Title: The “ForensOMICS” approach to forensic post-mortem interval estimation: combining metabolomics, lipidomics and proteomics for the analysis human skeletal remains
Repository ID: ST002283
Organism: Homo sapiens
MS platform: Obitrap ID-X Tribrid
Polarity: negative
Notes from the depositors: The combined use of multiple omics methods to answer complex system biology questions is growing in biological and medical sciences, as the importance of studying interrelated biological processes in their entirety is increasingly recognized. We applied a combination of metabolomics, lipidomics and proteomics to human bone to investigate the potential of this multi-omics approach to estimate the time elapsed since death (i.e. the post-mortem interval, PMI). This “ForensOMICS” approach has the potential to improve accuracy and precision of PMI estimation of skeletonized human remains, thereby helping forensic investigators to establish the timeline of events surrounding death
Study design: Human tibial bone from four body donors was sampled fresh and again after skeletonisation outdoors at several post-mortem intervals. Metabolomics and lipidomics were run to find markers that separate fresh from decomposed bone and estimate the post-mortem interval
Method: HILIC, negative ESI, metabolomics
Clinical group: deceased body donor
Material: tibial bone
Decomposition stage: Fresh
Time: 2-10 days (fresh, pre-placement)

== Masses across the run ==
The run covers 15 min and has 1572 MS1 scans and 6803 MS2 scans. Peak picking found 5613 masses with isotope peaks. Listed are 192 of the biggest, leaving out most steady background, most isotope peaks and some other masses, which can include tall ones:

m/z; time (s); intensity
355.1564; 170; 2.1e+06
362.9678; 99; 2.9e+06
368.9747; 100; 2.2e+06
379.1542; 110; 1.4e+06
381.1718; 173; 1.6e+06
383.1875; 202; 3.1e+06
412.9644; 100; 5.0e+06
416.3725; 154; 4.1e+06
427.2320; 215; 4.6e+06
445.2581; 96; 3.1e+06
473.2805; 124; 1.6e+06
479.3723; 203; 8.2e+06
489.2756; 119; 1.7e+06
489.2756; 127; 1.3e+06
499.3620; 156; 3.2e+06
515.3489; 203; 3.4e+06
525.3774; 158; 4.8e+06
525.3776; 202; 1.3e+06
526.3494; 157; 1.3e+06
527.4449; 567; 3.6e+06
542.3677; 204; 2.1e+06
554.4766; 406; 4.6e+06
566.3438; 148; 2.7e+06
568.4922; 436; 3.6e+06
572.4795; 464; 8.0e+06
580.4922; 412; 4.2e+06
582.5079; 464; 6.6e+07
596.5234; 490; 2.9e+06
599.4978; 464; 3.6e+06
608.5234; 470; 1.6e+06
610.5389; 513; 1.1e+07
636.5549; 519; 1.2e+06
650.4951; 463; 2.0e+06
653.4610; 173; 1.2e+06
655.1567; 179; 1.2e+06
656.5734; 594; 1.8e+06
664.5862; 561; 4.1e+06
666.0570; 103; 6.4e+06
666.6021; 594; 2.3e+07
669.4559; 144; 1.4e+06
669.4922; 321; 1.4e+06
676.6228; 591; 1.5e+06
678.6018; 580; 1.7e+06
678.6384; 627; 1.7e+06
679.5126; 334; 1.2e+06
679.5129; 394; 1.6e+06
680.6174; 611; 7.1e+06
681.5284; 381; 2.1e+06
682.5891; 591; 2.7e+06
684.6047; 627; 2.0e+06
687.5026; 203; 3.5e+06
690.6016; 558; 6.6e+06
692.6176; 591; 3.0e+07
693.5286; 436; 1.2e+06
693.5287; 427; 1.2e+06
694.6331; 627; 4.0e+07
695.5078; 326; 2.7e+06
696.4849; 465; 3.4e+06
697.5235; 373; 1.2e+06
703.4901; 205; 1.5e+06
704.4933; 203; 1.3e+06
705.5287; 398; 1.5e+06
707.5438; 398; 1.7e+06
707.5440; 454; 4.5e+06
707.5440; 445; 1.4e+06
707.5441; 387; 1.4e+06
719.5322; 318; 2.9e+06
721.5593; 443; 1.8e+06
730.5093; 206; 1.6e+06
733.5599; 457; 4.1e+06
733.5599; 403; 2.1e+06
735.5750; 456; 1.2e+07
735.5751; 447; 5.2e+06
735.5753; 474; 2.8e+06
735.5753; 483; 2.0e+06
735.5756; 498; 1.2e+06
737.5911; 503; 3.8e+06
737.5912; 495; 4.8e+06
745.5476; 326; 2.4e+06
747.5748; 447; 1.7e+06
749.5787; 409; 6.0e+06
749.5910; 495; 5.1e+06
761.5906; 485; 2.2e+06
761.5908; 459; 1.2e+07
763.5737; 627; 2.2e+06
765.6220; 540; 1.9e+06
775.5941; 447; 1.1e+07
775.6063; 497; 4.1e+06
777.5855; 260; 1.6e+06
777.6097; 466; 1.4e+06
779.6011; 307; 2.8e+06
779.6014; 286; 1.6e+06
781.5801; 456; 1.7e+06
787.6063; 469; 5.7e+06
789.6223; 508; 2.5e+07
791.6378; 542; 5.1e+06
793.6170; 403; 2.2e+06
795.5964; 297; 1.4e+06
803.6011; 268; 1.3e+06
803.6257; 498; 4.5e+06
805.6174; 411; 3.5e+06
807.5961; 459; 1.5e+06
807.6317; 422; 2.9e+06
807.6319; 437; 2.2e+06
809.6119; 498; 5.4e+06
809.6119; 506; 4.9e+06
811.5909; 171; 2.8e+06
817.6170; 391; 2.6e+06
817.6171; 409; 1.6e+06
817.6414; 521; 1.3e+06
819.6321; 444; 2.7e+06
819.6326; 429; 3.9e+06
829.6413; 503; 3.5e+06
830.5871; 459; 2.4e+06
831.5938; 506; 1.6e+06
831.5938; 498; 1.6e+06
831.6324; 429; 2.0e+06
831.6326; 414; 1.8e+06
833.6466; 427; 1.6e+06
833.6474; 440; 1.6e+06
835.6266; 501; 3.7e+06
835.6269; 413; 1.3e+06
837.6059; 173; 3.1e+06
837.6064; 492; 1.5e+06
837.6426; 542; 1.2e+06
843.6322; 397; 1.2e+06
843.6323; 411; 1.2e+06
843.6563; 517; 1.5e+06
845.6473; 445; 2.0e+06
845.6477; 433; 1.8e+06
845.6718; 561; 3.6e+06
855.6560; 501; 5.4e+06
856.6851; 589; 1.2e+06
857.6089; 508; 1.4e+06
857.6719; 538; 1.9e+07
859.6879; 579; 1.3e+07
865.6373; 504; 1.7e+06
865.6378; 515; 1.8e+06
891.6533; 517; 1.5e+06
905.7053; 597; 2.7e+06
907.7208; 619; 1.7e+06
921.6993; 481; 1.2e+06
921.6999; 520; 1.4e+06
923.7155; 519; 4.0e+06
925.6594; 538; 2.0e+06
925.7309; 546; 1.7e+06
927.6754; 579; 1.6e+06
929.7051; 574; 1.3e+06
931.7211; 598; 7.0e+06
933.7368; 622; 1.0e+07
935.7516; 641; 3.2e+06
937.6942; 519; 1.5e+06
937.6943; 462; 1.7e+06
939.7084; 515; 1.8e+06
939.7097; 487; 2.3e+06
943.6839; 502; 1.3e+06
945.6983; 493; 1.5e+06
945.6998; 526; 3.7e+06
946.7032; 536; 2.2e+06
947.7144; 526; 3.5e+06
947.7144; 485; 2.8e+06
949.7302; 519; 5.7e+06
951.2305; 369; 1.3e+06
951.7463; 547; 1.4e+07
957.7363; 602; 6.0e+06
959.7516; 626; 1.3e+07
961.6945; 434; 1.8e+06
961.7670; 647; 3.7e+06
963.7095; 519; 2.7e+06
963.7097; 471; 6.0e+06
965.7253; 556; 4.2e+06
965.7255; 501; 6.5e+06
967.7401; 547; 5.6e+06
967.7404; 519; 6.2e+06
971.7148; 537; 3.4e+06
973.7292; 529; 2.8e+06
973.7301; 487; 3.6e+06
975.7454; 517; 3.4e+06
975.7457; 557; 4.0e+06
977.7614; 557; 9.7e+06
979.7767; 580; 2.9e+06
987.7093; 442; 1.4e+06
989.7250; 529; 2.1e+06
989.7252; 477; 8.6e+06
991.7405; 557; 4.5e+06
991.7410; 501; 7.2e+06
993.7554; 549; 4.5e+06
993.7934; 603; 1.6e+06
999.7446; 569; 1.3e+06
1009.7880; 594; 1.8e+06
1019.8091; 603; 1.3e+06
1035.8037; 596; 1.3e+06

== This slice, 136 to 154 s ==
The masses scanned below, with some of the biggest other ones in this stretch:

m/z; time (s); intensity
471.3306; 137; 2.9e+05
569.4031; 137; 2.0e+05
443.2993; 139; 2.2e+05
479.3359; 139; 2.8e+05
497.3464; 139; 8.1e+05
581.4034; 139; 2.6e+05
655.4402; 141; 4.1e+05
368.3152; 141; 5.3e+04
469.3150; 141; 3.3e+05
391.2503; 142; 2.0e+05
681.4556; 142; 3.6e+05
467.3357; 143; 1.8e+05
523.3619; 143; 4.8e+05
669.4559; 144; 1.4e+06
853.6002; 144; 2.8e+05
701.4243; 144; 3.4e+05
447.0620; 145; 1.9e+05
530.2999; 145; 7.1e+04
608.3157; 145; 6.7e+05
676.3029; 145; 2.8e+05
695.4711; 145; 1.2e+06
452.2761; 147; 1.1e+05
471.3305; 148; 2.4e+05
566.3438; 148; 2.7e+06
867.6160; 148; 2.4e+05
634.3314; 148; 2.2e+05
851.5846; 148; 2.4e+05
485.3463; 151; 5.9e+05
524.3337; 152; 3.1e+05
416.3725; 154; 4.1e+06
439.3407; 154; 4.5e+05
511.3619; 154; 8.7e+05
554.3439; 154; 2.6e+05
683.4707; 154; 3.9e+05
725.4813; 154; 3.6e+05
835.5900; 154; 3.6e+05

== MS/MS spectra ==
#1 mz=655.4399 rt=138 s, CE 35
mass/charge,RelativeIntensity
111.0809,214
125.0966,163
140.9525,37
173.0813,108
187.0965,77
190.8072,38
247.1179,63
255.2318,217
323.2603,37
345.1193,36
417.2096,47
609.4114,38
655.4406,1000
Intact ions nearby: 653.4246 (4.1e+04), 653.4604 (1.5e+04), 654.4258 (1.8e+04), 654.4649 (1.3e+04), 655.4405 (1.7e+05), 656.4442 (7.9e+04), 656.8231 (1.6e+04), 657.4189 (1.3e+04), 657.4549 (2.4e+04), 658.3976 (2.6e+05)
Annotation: Best ion formula, uncertain: C36H63O10-.
Annotated peaks: m/z 111.0809 C7H11O-; m/z 125.0966 C8H13O-; m/z 173.0813 C8H13O4-; m/z 187.0965 C9H15O4-; m/z 247.1179 C11H19O6-; m/z 255.2318 C16H31O2-; m/z 323.2603 C20H35O3-; m/z 345.1193 C15H21O9-; m/z 417.2096 C20H33O9-; m/z 655.4406 C36H63O10- (precursor)

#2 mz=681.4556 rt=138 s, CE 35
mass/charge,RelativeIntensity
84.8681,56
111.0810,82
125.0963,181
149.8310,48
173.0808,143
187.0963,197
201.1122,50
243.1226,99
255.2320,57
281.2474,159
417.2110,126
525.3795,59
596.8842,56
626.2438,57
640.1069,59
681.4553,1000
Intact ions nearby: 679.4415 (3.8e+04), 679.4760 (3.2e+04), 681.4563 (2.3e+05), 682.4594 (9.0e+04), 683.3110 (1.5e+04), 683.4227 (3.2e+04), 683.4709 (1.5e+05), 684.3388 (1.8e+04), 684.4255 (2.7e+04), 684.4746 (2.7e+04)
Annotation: Best ion formula, uncertain: C38H65O10-.
Annotated peaks: m/z 111.0810 C7H11O-; m/z 125.0963 C8H13O-; m/z 173.0808 C8H13O4-; m/z 187.0963 C9H15O4-; m/z 201.1122 C10H17O4-; m/z 243.1226 C12H19O5-; m/z 255.2320 C16H31O2-; m/z 281.2474 C18H33O2-; m/z 417.2110 C20H33O9-; m/z 525.3795 C30H53O7-; m/z 681.4553 C38H65O10- (precursor)

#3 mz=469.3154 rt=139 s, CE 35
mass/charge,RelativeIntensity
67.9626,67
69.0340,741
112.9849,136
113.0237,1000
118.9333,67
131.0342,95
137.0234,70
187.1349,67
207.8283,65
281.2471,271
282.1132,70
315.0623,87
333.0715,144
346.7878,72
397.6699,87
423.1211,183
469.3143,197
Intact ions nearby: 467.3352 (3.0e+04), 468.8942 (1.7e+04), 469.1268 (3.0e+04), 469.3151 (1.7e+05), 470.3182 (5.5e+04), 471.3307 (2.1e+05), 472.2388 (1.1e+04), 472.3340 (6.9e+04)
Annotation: Best ion formula, uncertain: C26H45O7-.
Annotated peaks: m/z 69.0340 C4H5O-; m/z 113.0237 C5H5O3-; m/z 131.0342 C5H7O4-; m/z 137.0234 C7H5O3-; m/z 187.1349 C10H19O3-; m/z 281.2471 C18H33O2-; m/z 469.3143 C26H45O7- (precursor)

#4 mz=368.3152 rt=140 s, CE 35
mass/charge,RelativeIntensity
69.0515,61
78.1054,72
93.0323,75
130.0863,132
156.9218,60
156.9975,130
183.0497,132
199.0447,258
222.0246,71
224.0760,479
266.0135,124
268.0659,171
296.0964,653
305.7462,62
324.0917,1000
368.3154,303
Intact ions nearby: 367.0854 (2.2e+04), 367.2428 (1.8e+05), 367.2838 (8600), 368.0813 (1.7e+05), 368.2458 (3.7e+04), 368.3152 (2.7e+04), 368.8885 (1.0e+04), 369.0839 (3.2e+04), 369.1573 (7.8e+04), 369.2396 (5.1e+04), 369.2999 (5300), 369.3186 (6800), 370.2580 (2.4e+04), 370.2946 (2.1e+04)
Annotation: The ion is C22H42NO3-. A better scan would help confirm this. Some main peaks are unassigned, so the spectrum may be mixed. The spectrum may be mixed.

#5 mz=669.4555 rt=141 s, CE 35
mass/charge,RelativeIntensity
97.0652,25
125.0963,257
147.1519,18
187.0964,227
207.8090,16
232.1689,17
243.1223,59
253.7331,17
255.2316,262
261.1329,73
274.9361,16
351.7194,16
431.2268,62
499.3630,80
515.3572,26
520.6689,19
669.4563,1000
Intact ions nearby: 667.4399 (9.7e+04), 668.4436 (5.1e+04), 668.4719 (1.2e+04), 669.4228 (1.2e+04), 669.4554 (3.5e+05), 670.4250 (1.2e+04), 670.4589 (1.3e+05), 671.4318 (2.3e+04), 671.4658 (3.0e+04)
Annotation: Best ion formula, uncertain: C37H65O10-.
Annotated peaks: m/z 97.0652 C6H9O-; m/z 125.0963 C8H13O-; m/z 187.0964 C9H15O4-; m/z 243.1223 C12H19O5-; m/z 255.2316 C16H31O2-; m/z 261.1329 C12H21O6-; m/z 431.2268 C21H35O9-; m/z 499.3630 C28H51O7-; m/z 515.3572 C28H51O8-; m/z 669.4563 C37H65O10- (precursor)

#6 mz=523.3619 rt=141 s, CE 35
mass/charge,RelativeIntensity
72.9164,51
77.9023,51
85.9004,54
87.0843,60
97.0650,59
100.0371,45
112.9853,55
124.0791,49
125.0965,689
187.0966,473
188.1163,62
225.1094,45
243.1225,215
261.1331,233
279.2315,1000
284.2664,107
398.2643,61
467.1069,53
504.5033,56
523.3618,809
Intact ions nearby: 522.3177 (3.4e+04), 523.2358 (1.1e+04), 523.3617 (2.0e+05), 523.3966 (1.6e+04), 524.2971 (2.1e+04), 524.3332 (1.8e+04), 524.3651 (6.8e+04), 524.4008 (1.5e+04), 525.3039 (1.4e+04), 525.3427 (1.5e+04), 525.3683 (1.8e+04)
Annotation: The ion is C30H51O7-. Likely class: Glycerolipids.
Annotated peaks: m/z 97.0650 C6H9O-; m/z 125.0965 C8H13O-; m/z 187.0966 C9H15O4-; m/z 243.1225 C12H19O5-; m/z 261.1331 C12H21O6-; m/z 279.2315 C18H31O2-; m/z 523.3618 C30H51O7- (precursor)

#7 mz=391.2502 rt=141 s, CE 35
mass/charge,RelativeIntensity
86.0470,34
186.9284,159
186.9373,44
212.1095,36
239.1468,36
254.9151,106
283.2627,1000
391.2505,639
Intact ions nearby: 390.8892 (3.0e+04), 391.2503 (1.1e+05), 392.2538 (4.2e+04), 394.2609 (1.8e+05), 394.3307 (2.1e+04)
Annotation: Ion C20H39O5S-, likely [M-H]- of C20H40O5S; structure open.
Ranked candidates for C20H40O5S [M-H]-: 2-octadecanoyloxyethanesulfonic acid, CCCCCCCCCCCCCCCCCC(=O)OCCS(=O)(=O)O (0.31); none of these (0.69)
Annotated peaks: m/z 283.2627 C18H35O2-; m/z 391.2505 C20H39O5S- (precursor)

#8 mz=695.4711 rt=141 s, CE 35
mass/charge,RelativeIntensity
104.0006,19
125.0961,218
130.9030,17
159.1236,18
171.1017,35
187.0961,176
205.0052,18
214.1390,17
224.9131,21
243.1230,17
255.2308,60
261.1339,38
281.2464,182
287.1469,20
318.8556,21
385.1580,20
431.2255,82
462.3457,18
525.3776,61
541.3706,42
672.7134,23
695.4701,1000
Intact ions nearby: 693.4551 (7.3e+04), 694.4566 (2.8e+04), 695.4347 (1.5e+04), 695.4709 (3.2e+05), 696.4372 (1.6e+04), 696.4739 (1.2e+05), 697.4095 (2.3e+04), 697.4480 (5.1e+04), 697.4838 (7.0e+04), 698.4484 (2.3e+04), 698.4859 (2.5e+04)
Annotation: Best ion formula, uncertain: C39H67O10-. Likely class: Glycerolipids.
Annotated peaks: m/z 125.0961 C8H13O-; m/z 171.1017 C9H15O3-; m/z 187.0961 C9H15O4-; m/z 243.1230 C12H19O5-; m/z 255.2308 C16H31O2-; m/z 261.1339 C12H21O6-; m/z 281.2464 C18H33O2-; m/z 287.1469 C14H23O6-; m/z 431.2255 C21H35O9-; m/z 525.3776 C30H53O7-; m/z 541.3706 C30H53O8-; m/z 695.4701 C39H67O10- (precursor)

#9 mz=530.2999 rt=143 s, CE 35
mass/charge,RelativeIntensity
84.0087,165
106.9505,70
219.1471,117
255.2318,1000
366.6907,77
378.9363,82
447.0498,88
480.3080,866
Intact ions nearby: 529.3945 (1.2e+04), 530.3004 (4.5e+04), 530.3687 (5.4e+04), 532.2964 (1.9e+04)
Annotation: The ion is C24H50ClNO7P-. Likely class: Glycerophospholipids.
Annotated peaks: m/z 84.0087 C3H2NO2-; m/z 255.2318 C16H31O2-

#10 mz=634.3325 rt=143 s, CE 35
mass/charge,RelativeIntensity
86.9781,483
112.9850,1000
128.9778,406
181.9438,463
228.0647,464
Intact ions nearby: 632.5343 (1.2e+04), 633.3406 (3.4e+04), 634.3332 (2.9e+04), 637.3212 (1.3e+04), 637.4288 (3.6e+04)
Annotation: The ion is C28H54NNaO11P-. This ion alone may not settle the call.
Annotated peaks: m/z 112.9850 C2H2NaO4-

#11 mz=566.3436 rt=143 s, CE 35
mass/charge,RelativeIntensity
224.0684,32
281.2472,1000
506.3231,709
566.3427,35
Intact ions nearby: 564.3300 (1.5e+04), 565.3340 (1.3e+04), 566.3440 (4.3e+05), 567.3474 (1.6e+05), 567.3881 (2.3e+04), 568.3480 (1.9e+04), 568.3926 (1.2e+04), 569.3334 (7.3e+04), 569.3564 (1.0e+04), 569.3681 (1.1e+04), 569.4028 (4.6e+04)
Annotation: lysophosphatidylcholine; LPC 18:1; C26H52NO7P; [M+HCOO]-.
Annotated peaks: m/z 281.2472 C18H33O2-; m/z 506.3231 C25H49NO7P-; m/z 566.3427 C27H53NO9P- (precursor)

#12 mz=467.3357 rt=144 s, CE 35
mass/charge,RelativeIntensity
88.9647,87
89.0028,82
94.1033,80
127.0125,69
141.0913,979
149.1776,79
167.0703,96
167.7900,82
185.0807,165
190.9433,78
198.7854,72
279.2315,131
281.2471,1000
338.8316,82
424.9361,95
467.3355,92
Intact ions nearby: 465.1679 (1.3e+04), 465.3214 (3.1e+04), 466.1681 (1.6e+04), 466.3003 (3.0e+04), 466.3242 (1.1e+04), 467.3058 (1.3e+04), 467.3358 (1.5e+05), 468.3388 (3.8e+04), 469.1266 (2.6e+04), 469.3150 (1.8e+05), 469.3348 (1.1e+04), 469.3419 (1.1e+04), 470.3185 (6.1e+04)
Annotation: Ion C27H47O6-, likely [M-H]- of C27H48O6; structure open.
Annotated peaks: m/z 141.0913 C8H13O2-; m/z 167.0703 C9H11O3-; m/z 185.0807 C9H13O4-; m/z 279.2315 C18H31O2-; m/z 281.2471 C18H33O2-; m/z 467.3355 C27H47O6- (precursor)

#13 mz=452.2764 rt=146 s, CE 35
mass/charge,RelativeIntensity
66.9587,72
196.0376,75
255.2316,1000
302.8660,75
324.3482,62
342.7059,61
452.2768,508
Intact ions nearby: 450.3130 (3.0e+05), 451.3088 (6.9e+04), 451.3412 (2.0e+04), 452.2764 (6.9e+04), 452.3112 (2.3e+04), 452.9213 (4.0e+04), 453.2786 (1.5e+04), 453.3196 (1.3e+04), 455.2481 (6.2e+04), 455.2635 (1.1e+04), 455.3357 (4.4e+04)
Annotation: LPE 16:0, C21H44NO7P, [M-H]-; lysophosphatidylethanolamine by its class-specific fragments.
Annotated peaks: m/z 196.0376 C5H11NO5P-; m/z 255.2316 C16H31O2-; m/z 452.2768 C21H43NO7P- (precursor)

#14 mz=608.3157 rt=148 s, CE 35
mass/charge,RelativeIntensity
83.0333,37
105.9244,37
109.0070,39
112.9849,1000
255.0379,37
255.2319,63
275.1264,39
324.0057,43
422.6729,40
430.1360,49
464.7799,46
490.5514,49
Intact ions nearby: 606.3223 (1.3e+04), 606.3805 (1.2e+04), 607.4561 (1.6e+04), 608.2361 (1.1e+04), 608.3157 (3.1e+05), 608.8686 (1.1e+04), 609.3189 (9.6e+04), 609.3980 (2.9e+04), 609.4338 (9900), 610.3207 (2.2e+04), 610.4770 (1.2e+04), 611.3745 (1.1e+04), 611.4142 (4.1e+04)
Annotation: The ion is C26H52NNaO11P-. This ion alone may not settle the call.
Annotated peaks: m/z 112.9849 C2H2NaO4-; m/z 255.2319 C16H31O2-

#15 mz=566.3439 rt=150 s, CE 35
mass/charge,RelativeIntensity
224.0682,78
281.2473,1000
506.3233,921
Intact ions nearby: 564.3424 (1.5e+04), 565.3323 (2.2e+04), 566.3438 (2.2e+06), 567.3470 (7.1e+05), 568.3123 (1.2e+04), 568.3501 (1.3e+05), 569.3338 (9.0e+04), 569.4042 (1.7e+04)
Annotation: Level 3: LPC 18:1 | C26H52NO7P | [M+HCOO]-.
Annotated peaks: m/z 224.0682 C7H15NO5P-; m/z 281.2473 C18H33O2-; m/z 506.3233 C25H49NO7P-

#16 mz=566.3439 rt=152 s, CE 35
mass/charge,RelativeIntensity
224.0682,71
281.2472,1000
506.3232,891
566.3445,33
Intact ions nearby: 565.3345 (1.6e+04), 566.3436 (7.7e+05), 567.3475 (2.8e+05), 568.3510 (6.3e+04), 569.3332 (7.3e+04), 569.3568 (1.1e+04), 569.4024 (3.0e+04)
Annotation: [M+HCOO]- of LPC 18:1, C26H52NO7P (rule-based lipid annotation).
Annotated peaks: m/z 224.0682 C7H15NO5P-; m/z 281.2472 C18H33O2-; m/z 506.3232 C25H49NO7P-; m/z 566.3445 C27H53NO9P- (precursor)

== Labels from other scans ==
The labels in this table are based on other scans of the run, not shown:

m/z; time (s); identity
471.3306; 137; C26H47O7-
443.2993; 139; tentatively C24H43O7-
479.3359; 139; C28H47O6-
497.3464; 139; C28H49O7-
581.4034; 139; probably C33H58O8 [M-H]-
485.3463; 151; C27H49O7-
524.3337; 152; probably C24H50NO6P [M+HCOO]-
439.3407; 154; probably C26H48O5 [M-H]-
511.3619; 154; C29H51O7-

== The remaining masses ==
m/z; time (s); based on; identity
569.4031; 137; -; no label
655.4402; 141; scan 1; tentatively C36H63O10-
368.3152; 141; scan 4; probably C22H42NO3- (the spectrum may be mixed)
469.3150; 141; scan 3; tentatively C26H45O7-
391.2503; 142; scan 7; probably C20H40O5S [M-H]-
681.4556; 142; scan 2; tentatively C38H65O10-
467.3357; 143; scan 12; probably C27H48O6 [M-H]-
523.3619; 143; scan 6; C30H51O7-
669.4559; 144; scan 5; tentatively C37H65O10-
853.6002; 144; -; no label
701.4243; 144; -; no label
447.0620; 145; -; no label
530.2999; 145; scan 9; C24H50ClNO7P-
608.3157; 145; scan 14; probably C26H52NNaO11P-
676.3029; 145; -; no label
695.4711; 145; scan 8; tentatively C39H67O10-
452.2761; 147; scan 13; LPE 16:0, C21H44NO7P [M-H]-
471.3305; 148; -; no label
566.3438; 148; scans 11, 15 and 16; LPC 18:1, C26H52NO7P [M+HCOO]-
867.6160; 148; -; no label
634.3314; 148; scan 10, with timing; probably [M+HCOO+HCOONa]- of the molecule that gives 566.3438 (LPC 18:1)
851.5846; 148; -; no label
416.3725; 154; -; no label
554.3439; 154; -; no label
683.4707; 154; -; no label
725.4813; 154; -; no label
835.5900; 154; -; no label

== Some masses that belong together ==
- At 148 s, 2 masses probably come from one molecule, LPC 18:1 (C26H52NO7P): 566.3438 [M+HCOO]- and 634.3314 [M+HCOO+HCOONa]-.